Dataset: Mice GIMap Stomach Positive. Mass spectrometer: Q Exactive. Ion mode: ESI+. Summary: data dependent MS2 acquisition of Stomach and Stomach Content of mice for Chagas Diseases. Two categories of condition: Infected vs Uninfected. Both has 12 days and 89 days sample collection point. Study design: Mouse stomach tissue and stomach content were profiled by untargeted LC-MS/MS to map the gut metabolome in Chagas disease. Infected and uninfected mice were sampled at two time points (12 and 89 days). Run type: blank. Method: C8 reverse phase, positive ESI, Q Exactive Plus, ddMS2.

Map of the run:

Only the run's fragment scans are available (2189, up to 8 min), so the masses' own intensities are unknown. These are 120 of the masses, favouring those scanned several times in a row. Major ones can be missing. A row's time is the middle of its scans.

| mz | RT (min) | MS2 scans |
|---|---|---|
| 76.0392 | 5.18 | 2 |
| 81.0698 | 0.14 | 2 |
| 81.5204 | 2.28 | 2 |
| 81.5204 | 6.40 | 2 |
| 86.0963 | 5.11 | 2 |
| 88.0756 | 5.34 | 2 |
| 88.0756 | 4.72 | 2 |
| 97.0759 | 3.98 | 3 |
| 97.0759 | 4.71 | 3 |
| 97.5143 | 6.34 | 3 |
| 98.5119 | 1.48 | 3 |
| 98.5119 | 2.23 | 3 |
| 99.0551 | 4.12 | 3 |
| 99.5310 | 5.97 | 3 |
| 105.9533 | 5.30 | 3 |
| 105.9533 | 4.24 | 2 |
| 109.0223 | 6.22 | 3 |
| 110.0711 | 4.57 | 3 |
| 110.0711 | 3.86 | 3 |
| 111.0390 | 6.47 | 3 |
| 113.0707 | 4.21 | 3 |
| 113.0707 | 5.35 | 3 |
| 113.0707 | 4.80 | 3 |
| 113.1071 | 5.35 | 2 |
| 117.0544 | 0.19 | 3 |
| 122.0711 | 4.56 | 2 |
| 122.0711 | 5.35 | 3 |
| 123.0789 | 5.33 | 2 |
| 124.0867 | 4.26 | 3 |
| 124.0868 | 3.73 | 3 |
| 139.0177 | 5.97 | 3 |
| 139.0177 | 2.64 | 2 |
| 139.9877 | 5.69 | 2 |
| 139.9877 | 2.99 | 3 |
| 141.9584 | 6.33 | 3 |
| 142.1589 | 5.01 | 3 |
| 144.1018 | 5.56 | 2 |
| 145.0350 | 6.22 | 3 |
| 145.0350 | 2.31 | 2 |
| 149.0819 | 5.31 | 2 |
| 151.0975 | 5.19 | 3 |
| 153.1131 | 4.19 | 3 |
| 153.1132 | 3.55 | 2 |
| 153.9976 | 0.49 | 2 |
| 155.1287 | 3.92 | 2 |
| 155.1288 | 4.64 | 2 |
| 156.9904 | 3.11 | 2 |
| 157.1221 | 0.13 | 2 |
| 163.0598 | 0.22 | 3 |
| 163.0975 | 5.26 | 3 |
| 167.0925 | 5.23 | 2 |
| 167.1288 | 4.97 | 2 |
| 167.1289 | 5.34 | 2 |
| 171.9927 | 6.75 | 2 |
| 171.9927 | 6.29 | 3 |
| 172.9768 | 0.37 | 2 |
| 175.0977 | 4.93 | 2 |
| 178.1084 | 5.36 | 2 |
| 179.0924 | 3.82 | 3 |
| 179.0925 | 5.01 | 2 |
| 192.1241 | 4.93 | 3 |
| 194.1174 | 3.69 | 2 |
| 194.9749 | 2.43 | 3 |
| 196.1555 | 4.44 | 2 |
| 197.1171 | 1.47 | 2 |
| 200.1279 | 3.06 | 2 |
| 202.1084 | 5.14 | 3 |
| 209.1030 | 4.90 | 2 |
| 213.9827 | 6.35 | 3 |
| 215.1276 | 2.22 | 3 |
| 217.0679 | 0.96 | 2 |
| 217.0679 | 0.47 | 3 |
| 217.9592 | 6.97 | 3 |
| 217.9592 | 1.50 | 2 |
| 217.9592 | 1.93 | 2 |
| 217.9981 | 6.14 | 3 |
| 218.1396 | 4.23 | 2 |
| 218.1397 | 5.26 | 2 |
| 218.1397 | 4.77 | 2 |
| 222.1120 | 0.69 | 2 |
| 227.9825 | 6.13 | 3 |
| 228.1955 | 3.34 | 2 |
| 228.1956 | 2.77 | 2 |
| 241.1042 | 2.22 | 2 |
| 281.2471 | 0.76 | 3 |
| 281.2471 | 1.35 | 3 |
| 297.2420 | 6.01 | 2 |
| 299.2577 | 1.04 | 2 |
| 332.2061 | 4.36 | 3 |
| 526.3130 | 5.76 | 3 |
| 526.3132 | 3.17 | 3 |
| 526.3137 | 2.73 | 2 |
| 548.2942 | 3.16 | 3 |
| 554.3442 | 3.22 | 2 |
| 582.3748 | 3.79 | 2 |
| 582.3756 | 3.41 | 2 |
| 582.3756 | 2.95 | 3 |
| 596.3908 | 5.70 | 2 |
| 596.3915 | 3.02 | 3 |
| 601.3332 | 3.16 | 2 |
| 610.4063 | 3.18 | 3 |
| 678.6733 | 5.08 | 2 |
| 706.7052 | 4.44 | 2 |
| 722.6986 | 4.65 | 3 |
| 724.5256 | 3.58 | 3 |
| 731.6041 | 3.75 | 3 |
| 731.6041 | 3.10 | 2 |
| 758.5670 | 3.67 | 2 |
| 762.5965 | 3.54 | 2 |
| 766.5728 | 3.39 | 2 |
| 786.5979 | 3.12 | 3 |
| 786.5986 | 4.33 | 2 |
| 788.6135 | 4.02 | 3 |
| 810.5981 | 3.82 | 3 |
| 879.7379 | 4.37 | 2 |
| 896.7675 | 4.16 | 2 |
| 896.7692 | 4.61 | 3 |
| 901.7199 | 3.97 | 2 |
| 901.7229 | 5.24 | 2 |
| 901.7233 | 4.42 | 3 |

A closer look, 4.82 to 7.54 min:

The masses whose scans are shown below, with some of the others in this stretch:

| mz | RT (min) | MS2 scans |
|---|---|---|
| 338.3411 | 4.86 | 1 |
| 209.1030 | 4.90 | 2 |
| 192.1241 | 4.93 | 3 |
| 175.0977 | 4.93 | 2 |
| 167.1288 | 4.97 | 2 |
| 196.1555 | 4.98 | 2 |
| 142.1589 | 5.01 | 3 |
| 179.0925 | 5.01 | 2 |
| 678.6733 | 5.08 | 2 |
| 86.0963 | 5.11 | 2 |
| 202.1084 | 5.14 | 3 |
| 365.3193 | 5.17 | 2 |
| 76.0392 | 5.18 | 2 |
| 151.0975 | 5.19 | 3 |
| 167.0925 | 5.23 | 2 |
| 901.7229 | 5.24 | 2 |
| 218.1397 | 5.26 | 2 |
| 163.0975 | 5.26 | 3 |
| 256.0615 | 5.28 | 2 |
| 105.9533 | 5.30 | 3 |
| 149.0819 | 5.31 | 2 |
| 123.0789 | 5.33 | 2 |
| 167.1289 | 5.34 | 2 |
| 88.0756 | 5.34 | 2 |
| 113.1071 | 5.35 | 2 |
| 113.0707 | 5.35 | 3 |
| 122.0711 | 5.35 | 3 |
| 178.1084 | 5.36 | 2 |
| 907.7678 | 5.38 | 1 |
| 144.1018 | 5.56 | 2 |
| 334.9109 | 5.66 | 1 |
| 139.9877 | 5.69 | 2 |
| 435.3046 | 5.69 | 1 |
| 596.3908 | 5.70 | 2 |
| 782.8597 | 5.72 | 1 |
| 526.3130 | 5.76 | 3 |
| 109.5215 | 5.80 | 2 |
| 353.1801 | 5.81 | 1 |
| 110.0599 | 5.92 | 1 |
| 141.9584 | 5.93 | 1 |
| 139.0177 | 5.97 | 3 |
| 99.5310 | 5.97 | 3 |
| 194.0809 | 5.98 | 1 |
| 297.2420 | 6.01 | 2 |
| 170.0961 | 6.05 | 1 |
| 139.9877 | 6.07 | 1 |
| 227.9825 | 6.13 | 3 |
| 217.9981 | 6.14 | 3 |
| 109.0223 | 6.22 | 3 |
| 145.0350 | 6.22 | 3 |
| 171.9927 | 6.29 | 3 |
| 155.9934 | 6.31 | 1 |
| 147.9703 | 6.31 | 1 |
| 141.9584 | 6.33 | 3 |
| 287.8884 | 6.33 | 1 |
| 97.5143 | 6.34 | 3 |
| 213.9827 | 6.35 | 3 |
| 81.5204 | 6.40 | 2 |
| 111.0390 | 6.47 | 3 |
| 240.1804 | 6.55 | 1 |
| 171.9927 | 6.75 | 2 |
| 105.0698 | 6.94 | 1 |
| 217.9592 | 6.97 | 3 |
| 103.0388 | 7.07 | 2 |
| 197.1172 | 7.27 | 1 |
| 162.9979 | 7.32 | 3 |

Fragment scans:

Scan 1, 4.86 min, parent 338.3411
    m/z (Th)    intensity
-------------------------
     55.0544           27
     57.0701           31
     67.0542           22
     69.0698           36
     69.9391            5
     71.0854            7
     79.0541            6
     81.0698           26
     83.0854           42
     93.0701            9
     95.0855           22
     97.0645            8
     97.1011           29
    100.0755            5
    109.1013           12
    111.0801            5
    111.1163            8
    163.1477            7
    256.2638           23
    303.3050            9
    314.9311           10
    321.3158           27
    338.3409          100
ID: C22H44NO+; most likely C22H43NO as [M+H]+. No structure assigned. Class: Fatty Acyls. A better scan would help confirm this.
Annotated peaks:
m/z 55.0544 C4H7+
m/z 57.0701 C4H9+
m/z 67.0542 C5H7+
m/z 69.0698 C5H9+
m/z 71.0854 C5H11+
m/z 79.0541 C6H7+
m/z 81.0698 C6H9+
m/z 83.0854 C6H11+
m/z 93.0701 C7H9+
m/z 95.0855 C7H11+
m/z 97.0645 C6H9O+
m/z 97.1011 C7H13+
m/z 100.0755 C5H10NO+
m/z 109.1013 C8H13+
m/z 111.0801 C7H11O+
m/z 111.1163 C8H15+
m/z 163.1477 C12H19+
m/z 256.2638 C16H34NO+ (loss of C6H10)
m/z 303.3050 C22H39+ (loss of H2O + NH3)
m/z 321.3158 C22H41O+ (loss of NH3)
m/z 338.3409 C22H44NO+ precursor

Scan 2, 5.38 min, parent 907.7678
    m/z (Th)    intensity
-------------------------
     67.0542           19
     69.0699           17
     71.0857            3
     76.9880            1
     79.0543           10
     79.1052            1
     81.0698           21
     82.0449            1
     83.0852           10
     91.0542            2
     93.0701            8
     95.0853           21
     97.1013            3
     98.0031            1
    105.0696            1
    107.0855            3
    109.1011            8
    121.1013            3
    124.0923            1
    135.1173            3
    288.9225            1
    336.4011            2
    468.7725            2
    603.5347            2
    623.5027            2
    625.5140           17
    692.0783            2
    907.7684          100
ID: Tentative composition C57H104NaO6+.
Annotated peaks:
m/z 67.0542 C5H7+
m/z 69.0699 C5H9+
m/z 71.0857 C5H11+
m/z 79.0543 C6H7+
m/z 81.0698 C6H9+
m/z 83.0852 C6H11+
m/z 91.0542 C7H7+
m/z 93.0701 C7H9+
m/z 95.0853 C7H11+
m/z 97.1013 C7H13+
m/z 105.0696 C8H9+
m/z 107.0855 C8H11+
m/z 109.1011 C8H13+
m/z 121.1013 C9H13+
m/z 135.1173 C10H15+
m/z 603.5347 C39H71O4+
m/z 625.5140 C39H70NaO4+
m/z 907.7684 C57H104NaO6+ precursor

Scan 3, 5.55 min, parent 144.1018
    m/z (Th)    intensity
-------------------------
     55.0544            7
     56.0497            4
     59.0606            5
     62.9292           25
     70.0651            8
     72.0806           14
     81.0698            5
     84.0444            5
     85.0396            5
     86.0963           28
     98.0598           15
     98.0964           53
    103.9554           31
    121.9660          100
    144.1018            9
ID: The ion is C7H14NO2+. Some main peaks are unassigned, so the spectrum may be mixed.

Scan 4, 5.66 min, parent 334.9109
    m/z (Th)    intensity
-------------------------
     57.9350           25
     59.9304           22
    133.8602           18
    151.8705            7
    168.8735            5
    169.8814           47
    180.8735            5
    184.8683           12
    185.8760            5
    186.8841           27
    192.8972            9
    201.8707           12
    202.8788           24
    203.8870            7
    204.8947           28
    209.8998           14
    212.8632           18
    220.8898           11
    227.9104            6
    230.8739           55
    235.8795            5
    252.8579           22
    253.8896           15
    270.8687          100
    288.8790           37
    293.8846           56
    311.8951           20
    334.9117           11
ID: Reads as inorganic or metal-containing ion.

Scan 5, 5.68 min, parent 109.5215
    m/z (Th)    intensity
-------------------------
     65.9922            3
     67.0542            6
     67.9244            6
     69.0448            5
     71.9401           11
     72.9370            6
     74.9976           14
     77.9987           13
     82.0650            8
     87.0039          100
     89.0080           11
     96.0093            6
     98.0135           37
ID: No confident match or formula.

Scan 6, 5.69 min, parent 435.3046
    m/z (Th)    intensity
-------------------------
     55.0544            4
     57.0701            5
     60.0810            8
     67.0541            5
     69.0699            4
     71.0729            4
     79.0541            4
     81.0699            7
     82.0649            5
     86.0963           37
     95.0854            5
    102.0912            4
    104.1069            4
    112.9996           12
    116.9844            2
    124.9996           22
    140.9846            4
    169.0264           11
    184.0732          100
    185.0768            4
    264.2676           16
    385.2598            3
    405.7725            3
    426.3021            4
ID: Low-mass fragments fit 95.0854 C7H11+, 86.0963 C5H12N+, 82.0649 C5H8N+, 81.0699 C6H9+, 67.0541 C5H7+, 60.0810 C3H10N+, 57.0701 C4H9+.

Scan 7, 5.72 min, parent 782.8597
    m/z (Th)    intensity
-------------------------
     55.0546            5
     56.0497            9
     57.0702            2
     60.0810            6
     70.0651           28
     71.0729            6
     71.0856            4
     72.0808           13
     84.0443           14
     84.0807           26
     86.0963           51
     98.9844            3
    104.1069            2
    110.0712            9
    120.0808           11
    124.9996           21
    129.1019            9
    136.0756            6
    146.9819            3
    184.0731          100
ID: Low-mass fragments fit 136.0756 C8H10NO+, 129.1019 C6H13N2O+, 120.0808 C8H10N+, 110.0712 C5H8N3+, 86.0963 C5H12N+, 84.0807 C5H10N+, 84.0443 C4H6NO+, 72.0808 C4H10N+, 70.0651 C4H8N+, 60.0810 C3H10N+, 56.0497 C3H6N+.

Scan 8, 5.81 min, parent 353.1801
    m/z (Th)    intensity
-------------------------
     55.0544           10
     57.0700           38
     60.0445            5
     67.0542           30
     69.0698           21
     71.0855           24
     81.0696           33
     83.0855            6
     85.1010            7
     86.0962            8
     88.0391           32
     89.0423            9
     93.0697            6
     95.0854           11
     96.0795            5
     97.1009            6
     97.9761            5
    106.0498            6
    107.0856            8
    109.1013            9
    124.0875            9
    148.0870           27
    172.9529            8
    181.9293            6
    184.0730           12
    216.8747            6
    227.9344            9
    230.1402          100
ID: Low-mass fragments fit 148.0870 C8H10N3+, 109.1013 C8H13+, 107.0856 C8H11+, 106.0498 C3H8NO3+, 97.1009 C7H13+, 95.0854 C7H11+, 93.0697 C7H9+, 88.0391 C3H6NO2+, 86.0962 C5H12N+, 85.1010 C6H13+, 83.0855 C6H11+, 81.0696 C6H9+, 71.0855 C5H11+, 69.0698 C5H9+, 67.0542 C5H7+, 60.0445 C2H6NO+, 57.0700 C4H9+, 55.0544 C4H7+.

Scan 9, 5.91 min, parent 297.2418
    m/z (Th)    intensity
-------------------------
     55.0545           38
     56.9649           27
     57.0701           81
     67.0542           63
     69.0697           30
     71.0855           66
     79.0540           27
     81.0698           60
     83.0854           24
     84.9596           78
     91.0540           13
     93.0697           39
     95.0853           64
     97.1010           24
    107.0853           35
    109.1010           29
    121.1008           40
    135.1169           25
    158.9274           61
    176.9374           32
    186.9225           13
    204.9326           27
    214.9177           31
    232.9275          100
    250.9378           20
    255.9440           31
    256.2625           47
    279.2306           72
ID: The ion is C18H33O3+. A better scan would help confirm this.
Annotated peaks:
m/z 55.0545 C4H7+
m/z 57.0701 C4H9+
m/z 67.0542 C5H7+
m/z 69.0697 C5H9+
m/z 71.0855 C5H11+
m/z 79.0540 C6H7+
m/z 81.0698 C6H9+
m/z 83.0854 C6H11+
m/z 91.0540 C7H7+
m/z 93.0697 C7H9+
m/z 95.0853 C7H11+
m/z 97.1010 C7H13+
m/z 107.0853 C8H11+ (loss of C10H22O3)
m/z 109.1010 C8H13+ (loss of C10H20O3)
m/z 121.1008 C9H13+ (loss of C9H20O3)
m/z 135.1169 C10H15+ (loss of C8H18O3)
m/z 279.2306 C18H31O2+ (loss of H2O)

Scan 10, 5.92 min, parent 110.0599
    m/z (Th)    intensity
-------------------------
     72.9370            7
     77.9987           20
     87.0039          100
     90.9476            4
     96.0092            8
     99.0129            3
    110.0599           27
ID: Tentative composition C6H8NO+. Some main peaks are unassigned, so the spectrum may be mixed.

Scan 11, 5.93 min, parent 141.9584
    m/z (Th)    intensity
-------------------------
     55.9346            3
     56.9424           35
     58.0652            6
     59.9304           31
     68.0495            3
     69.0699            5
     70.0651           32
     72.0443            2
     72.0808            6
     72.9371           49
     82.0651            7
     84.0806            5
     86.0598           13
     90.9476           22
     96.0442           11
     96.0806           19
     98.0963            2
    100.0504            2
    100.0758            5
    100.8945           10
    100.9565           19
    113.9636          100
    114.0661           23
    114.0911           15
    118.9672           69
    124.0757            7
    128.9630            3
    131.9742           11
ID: Reads as inorganic or metal-containing ion.

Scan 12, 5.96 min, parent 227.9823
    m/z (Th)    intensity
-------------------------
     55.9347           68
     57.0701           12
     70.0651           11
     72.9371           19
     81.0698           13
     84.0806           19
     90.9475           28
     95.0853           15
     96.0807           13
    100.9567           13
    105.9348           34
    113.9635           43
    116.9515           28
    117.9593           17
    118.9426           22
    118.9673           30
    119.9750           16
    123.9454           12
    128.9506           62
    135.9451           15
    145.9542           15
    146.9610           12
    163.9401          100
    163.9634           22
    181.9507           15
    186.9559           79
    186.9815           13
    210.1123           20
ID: Reads as inorganic or metal-containing ion.

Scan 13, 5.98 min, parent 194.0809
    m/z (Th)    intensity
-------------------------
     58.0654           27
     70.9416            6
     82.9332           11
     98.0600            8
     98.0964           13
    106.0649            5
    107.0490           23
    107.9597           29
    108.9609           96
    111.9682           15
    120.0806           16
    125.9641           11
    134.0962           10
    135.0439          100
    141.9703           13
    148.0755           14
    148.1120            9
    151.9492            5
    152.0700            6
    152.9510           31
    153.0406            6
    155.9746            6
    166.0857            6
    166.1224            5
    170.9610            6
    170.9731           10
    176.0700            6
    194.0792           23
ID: The ion is C10H12NO3+.

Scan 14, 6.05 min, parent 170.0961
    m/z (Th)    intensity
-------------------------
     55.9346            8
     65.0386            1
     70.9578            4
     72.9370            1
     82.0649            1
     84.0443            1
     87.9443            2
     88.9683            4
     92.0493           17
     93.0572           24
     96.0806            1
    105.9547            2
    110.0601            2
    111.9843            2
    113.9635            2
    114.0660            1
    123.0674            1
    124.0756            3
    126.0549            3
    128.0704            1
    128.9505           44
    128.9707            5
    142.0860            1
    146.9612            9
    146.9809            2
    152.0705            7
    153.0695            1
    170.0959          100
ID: The ion is C12H12N+.

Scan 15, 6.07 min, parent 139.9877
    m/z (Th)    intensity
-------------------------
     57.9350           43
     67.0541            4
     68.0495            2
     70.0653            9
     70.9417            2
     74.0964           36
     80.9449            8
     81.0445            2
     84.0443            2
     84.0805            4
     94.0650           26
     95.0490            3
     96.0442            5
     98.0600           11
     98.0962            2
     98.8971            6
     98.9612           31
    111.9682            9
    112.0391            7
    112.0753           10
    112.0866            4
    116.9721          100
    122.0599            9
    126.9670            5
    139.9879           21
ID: Reads as inorganic or metal-containing ion. A better scan would help confirm this.

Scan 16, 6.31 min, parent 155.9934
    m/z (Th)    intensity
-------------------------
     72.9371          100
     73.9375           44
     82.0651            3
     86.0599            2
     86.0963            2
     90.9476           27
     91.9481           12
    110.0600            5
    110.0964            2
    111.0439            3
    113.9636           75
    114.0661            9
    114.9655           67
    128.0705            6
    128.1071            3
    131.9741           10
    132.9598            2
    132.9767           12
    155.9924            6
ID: Reads as inorganic or metal-containing ion.

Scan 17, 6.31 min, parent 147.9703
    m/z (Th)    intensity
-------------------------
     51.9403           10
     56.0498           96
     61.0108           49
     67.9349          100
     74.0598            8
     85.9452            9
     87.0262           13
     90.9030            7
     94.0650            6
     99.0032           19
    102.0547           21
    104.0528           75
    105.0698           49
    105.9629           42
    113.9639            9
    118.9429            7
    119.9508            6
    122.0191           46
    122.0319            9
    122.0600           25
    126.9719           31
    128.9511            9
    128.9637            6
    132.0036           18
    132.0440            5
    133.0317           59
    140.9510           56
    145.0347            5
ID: Not annotated.

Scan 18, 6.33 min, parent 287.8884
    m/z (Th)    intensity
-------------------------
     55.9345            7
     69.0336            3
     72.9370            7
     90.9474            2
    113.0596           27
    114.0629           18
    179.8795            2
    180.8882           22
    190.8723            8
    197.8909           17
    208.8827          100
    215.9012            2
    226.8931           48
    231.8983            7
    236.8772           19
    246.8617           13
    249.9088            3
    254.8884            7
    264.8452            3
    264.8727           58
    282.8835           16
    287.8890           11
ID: Reads as inorganic or metal-containing ion.

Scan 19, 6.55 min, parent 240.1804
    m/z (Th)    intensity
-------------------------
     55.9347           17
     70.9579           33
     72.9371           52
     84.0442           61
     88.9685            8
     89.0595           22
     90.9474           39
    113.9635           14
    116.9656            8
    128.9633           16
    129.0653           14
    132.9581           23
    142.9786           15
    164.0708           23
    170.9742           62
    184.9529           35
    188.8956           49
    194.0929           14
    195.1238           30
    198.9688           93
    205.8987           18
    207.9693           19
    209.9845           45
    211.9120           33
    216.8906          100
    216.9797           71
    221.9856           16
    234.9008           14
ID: Mass differences fit C2H7N to 195.1238.

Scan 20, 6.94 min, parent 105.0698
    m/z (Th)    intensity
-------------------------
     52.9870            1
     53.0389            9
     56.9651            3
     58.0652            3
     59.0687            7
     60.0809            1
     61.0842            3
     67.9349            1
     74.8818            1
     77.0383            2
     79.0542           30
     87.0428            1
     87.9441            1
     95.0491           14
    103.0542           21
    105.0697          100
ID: The ion is C8H9+.

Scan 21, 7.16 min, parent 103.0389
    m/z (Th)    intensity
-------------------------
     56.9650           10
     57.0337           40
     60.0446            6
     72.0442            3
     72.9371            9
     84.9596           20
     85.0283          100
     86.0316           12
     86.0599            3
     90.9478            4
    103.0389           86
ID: Tentative composition C4H7O3+.
Annotated peaks:
m/z 57.0337 C3H5O+ (loss of CH2O2)
m/z 85.0283 C4H5O2+ (loss of H2O)
m/z 103.0389 C4H7O3+ precursor

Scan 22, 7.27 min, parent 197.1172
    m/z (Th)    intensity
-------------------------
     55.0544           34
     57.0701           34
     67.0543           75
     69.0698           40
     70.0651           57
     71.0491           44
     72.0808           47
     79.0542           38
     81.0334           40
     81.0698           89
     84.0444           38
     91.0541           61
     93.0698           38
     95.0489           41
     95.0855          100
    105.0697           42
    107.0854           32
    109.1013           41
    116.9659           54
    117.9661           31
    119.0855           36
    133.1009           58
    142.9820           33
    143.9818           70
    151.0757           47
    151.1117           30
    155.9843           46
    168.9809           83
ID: Mass differences fit CH2O2 to 151.1117, C2H6O to 151.0757, CH2O2 + H2O to 133.1009. Low-mass fragments fit 151.1117 C10H15O+, 151.0757 C9H11O2+, 133.1009 C10H13+, 119.0855 C9H11+, 109.1013 C8H13+, 107.0854 C8H11+, 105.0697 C8H9+, 95.0855 C7H11+, 95.0489 C6H7O+, 93.0698 C7H9+, 91.0541 C7H7+, 81.0698 C6H9+, 81.0334 C5H5O+, 79.0542 C6H7+, 72.0808 C4H10N+, 71.0491 C4H7O+, 69.0698 C5H9+, 67.0543 C5H7+, 57.0701 C4H9+, 55.0544 C4H7+.

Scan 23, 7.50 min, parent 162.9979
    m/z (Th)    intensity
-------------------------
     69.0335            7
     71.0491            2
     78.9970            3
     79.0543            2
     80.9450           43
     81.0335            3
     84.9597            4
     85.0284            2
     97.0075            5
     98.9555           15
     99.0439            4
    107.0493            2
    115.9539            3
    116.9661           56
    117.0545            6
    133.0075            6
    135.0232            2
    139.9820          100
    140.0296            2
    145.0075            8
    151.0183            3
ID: Reads as inorganic or metal-containing ion. A better scan would help confirm this.

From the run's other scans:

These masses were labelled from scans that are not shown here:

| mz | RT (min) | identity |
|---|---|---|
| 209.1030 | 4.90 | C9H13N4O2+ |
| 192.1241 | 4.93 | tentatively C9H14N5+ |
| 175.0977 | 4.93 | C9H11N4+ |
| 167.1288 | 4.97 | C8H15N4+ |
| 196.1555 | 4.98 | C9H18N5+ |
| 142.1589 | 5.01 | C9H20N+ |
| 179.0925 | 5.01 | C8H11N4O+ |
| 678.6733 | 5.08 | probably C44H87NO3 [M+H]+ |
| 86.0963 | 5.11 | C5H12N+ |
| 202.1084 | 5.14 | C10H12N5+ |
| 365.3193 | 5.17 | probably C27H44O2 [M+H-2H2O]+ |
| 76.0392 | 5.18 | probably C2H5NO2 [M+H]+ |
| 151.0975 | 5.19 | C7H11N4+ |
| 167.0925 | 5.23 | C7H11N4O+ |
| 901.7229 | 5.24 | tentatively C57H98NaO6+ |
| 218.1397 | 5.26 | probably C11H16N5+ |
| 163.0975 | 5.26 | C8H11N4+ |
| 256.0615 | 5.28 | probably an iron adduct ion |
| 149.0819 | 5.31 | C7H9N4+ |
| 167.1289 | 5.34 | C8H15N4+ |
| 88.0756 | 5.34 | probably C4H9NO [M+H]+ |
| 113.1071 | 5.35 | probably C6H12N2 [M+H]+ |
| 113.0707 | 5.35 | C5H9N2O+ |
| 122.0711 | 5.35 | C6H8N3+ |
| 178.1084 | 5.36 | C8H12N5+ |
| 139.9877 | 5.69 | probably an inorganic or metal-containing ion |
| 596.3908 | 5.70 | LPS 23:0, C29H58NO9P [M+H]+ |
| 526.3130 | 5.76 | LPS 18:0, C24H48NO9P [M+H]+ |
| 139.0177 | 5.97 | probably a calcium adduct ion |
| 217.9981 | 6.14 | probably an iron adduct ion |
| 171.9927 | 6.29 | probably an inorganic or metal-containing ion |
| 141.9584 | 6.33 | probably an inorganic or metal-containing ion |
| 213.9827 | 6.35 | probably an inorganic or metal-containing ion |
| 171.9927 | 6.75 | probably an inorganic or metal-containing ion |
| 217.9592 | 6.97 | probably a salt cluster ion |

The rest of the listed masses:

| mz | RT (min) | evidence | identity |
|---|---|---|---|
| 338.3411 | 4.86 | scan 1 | probably C22H43NO [M+H]+ |
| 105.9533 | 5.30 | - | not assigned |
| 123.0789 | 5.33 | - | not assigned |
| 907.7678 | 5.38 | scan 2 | tentatively C57H104NaO6+ |
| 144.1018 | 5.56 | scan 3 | probably C7H14NO2+ (the spectrum may be mixed) |
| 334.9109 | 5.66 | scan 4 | probably an inorganic or metal-containing ion |
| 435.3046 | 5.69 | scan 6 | not assigned |
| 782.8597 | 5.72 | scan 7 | not assigned |
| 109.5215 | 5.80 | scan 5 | not assigned |
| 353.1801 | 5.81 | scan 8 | not assigned |
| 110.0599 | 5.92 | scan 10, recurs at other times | tentatively C6H8NO+ (the spectrum may be mixed) (perhaps background, or a peak's tail) |
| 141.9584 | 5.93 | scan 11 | probably an inorganic or metal-containing ion |
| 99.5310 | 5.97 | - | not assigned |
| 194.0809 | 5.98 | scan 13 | probably C10H12NO3+ |
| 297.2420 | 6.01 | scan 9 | probably C18H33O3+ |
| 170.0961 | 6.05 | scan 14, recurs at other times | probably C12H12N+ (perhaps background, or a peak's tail) |
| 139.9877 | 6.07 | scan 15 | probably an inorganic or metal-containing ion |
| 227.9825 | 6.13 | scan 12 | probably an inorganic or metal-containing ion |
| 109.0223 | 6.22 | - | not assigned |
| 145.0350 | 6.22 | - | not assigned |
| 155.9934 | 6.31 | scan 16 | probably an inorganic or metal-containing ion |
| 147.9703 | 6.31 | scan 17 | not assigned |
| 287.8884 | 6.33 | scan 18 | probably an inorganic or metal-containing ion |
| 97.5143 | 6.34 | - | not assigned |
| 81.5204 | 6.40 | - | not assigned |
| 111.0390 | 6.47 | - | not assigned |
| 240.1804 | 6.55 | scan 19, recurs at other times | not assigned (perhaps background, or a peak's tail) |
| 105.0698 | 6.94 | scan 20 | probably C8H9+ |
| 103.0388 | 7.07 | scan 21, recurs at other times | tentatively C4H7O3+ (perhaps background, or a peak's tail) |
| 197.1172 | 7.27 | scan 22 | not assigned |
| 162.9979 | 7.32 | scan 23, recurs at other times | probably an inorganic or metal-containing ion (perhaps background, or a peak's tail) |